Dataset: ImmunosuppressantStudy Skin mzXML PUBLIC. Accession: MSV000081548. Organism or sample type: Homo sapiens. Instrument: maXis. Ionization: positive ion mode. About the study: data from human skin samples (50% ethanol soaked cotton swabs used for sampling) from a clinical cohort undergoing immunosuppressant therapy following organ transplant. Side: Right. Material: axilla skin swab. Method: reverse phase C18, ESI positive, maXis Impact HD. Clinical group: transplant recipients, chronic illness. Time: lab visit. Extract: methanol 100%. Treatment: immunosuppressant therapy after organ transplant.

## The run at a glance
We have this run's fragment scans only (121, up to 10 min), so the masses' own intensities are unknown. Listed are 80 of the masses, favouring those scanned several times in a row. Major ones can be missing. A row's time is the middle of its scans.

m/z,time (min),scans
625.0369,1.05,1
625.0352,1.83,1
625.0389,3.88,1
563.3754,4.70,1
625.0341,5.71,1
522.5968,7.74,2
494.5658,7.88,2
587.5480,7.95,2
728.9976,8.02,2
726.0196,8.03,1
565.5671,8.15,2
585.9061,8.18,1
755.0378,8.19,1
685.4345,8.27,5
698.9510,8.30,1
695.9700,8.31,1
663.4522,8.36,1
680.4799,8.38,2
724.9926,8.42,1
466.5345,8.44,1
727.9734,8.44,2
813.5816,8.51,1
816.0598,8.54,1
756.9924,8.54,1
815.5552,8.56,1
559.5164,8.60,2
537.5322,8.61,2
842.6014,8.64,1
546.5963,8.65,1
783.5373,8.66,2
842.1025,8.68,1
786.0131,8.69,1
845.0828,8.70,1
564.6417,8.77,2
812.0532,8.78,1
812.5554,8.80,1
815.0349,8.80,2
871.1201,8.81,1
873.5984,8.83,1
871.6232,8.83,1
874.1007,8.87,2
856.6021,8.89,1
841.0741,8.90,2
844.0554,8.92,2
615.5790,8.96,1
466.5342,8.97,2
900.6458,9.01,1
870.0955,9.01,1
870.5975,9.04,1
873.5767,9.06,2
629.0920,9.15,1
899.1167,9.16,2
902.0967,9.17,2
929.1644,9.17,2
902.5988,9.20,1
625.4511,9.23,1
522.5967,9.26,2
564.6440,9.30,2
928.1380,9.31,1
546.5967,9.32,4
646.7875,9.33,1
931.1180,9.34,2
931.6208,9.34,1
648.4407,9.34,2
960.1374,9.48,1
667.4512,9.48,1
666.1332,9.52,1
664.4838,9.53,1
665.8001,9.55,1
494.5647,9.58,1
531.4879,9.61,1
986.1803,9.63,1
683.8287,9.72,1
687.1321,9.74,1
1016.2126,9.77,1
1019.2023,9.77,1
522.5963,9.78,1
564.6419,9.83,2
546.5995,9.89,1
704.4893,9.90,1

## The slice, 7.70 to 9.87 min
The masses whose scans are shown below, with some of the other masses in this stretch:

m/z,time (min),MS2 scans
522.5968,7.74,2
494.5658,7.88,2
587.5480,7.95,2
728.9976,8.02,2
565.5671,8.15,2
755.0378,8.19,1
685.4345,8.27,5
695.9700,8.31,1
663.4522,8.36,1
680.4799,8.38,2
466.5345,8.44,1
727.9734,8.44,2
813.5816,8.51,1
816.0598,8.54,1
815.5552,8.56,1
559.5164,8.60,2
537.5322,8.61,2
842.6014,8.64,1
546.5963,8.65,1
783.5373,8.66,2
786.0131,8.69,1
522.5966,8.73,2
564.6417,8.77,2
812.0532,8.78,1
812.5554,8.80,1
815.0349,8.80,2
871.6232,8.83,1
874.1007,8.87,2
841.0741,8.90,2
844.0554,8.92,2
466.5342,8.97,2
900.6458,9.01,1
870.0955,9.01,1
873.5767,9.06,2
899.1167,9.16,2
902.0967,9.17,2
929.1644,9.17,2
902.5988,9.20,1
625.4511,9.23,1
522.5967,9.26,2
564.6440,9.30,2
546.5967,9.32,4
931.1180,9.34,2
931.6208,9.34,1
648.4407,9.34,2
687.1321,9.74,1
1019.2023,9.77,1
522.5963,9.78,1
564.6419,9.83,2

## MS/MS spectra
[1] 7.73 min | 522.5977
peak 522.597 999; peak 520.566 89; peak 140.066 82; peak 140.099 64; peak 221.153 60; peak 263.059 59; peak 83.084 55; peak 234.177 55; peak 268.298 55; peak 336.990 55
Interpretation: Ion formula probably C36H76N+.

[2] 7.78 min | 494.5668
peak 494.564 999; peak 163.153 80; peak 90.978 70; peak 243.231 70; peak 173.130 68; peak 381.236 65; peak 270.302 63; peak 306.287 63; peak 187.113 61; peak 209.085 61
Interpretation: Ion formula probably C34H72N+.

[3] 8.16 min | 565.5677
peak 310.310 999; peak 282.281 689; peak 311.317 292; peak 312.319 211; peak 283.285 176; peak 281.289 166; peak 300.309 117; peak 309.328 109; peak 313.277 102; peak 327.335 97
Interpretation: Likely N-[2-(hexadecanoylamino)ethyl]octadecanamide, CCCCCCCCCCCCCCCCCC(=O)NCCNC(=O)CCCCCCCCCCCCCCC or a close isomer (C36H72N2O2, [M+H]+). A better scan would help confirm this. (p = 0.71).
Peak assignments:
m/z 327.335 C20H43N2O+
m/z 310.310 C20H40NO+
m/z 309.328 C20H41N2+
m/z 282.281 C18H36NO+

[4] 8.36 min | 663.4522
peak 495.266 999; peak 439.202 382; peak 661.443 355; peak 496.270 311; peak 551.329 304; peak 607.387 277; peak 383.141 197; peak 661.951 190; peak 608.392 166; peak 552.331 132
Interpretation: Likely Tris(2,4-di-tert-butylphenyl)phosphate, CC(C)(C)c1ccc(OP(=O)(Oc2ccc(C(C)(C)C)cc2C(C)(C)C)Oc2ccc(C(C)(C)C)cc2C(C)(C)C)c(C(C)(C)C)c1 (C42H63O4P, [M+H]+). (p = 0.81). Class: Organic phosphoric acids and derivatives.
Ranked candidates for C42H63O4P [M+H]+:
81% Tris(2,4-di-tert-butylphenyl)phosphate, CC(C)(C)c1ccc(OP(=O)(Oc2ccc(C(C)(C)C)cc2C(C)(C)C)Oc2ccc(C(C)(C)C)cc2C(C)(C)C)c(C(C)(C)C)c1
19% something else
Peak assignments:
m/z 607.387 C38H56O4P+ (loss of C4H8)
m/z 551.329 C34H48O4P+
m/z 495.266 C30H40O4P+
m/z 439.202 C26H32O4P+
m/z 383.141 C22H24O4P+

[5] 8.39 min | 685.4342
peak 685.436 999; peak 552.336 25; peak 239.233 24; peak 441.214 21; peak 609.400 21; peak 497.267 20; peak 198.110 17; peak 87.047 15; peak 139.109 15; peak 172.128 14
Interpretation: Ion formula probably C42H63NaO4P+. Another ion of the same compound would help confirm this.

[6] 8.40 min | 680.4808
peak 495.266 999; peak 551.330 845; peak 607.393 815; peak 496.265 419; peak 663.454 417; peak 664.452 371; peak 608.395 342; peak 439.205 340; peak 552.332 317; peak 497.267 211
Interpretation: Appears at about the same time as scan 4, and the two masses fit one molecule, C42H63O4P, as [M+H]+ there and [M+NH4]+ here. So this ion is probably C42H67NO4P+.
Peak assignments:
m/z 664.452 C41H63NO4P+ (loss of CH4)
m/z 663.454 C42H64O4P+ (loss of NH3)
m/z 607.393 C38H56O4P+ (loss of C4H11N)
m/z 551.330 C34H48O4P+
m/z 497.267 C29H40NO4P+•
m/z 495.266 C30H40O4P+
m/z 439.205 C26H32O4P+

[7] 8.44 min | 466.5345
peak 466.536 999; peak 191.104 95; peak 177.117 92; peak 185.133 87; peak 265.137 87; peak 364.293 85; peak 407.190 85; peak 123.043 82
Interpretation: Ion formula probably C32H68N+.

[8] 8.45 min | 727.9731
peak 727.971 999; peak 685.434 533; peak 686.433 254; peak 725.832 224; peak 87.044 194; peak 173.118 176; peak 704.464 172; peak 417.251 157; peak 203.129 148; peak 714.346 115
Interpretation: By mass alone: 173.118 C9H17O3+, 87.044 C4H7O2+.

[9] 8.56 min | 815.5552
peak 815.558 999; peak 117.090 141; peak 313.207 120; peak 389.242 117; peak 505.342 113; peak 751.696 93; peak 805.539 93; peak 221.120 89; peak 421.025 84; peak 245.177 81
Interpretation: Ion formula probably C46H81NaO8P+. Another ion of the same compound would help confirm this.

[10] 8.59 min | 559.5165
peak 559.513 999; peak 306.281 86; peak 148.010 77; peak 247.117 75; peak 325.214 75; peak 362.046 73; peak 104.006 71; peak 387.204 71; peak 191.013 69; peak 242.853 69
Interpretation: Ion formula probably C34H68N2NaO2+. Another ion of the same compound would help confirm this.

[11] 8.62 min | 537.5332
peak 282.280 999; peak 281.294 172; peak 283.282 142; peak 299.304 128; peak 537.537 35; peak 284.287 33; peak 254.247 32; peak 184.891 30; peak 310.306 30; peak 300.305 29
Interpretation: Ion formula probably C34H69N2O2+. A better scan would help confirm this. (p = 0.69).
Ranked candidates for C34H68N2O2 [M+H]+:
25% N-[2-(hexadecanoylamino)ethyl]hexadecanamide, CCCCCCCCCCCCCCCC(=O)NCCNC(=O)CCCCCCCCCCCCCCC
3% 2-hexyl-N-[2-(2-hexyldecanoylamino)ethyl]decanamide, CCCCCCCCC(CCCCCC)C(=O)NCCNC(=O)C(CCCCCC)CCCCCCCC
72% something else
Peak assignments:
m/z 537.537 C34H69N2O2+ (precursor)
m/z 299.304 C18H39N2O+
m/z 282.280 C18H36NO+
m/z 281.294 C18H37N2+

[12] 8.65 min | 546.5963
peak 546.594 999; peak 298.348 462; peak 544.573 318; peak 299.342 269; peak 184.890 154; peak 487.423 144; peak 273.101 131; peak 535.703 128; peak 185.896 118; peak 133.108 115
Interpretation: Ion formula probably C38H76N+. A better scan would help confirm this. Some main peaks are unassigned, so the spectrum may be mixed.

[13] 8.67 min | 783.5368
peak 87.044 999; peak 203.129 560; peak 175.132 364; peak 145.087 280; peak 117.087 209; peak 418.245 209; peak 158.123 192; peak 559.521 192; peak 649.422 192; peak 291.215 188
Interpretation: By mass alone: 87.044 C4H7O2+.

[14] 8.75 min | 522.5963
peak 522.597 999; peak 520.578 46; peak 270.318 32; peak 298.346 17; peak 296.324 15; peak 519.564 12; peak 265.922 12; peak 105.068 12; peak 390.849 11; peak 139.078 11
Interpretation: Ion formula C36H76N+; adduct and structure open.

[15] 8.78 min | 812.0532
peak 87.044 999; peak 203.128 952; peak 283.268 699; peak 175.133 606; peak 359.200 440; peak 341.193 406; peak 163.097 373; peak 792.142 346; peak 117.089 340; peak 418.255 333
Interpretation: By mass alone: 87.044 C4H7O2+.

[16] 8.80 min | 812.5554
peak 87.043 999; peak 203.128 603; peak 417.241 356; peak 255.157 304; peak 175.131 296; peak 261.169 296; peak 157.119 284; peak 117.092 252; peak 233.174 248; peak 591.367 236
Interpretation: By mass alone: 117.092 C6H13O2+.

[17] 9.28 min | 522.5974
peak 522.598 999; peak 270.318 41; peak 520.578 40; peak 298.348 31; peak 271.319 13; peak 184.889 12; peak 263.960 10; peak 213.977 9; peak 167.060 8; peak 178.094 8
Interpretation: Ion formula C36H76N+; adduct and structure open.

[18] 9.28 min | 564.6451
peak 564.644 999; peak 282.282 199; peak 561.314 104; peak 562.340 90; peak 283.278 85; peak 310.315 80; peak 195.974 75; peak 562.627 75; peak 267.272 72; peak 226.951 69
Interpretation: Ion formula probably C39H82N+. A better scan would help confirm this.

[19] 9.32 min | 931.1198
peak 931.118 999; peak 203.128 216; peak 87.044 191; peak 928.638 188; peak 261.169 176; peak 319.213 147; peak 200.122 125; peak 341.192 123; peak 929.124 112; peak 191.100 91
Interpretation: By mass alone: 87.044 C4H7O2+.

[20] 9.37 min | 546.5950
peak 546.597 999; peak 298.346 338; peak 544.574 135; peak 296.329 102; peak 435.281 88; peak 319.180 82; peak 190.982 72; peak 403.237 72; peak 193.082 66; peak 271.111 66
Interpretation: Ion formula probably C38H76N+. A better scan would help confirm this.

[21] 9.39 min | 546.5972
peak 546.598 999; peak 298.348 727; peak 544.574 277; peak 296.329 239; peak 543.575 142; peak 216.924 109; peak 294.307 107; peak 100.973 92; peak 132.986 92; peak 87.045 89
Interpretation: Ion formula probably C38H76N+. A better scan would help confirm this.

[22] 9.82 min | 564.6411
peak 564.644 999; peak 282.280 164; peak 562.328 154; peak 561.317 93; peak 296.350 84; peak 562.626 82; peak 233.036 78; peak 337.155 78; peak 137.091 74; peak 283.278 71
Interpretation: Ion formula probably C39H82N+. A better scan would help confirm this.

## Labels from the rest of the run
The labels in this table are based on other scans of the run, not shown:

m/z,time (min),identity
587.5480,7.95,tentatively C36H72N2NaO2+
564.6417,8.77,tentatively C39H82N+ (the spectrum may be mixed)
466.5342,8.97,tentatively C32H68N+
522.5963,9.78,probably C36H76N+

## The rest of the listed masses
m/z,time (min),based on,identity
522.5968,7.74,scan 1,tentatively C36H76N+
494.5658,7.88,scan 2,tentatively C34H72N+
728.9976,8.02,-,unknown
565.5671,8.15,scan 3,"likely N-[2-(hexadecanoylamino)ethyl]octadecanamide or an isomer, C36H72N2O2 [M+H]+, usually a lab contaminant"
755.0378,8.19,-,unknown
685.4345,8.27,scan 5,tentatively C42H63NaO4P+
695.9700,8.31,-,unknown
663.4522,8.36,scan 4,"likely Tris(2,4-di-tert-butylphenyl)phosphate, C42H63O4P [M+H]+, usually a lab contaminant"
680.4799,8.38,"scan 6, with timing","probably [M+NH4]+ of the molecule that gives 663.4522 (likely Tris(2,4-di-tert-butylphenyl)phosphate), usually a lab contaminant"
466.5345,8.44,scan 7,tentatively C32H68N+
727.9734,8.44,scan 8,unknown
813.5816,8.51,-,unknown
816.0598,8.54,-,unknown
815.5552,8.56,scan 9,tentatively C46H81NaO8P+
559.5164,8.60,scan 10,tentatively C34H68N2NaO2+
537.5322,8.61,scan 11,tentatively C34H69N2O2+
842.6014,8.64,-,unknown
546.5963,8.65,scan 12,tentatively C38H76N+ (the spectrum may be mixed)
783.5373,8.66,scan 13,unknown
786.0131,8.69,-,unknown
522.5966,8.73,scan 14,probably C36H76N+
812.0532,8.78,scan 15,unknown
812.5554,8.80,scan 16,unknown
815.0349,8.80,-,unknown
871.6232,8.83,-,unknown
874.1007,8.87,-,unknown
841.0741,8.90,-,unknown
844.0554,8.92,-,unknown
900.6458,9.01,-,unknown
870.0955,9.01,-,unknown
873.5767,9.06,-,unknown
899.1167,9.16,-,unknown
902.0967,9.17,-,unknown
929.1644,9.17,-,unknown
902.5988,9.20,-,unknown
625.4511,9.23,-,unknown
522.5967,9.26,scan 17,probably C36H76N+
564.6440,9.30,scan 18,tentatively C39H82N+
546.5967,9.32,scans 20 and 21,tentatively C38H76N+
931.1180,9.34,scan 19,unknown
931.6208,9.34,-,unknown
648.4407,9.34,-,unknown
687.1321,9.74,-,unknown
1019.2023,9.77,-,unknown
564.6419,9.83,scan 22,tentatively C39H82N+

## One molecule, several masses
- At 8.36 min, 2 masses probably come from one molecule, likely Tris(2,4-di-tert-butylphenyl)phosphate (C42H63O4P), usually a lab contaminant: 663.4522 [M+H]+ and 680.4799 [M+NH4]+.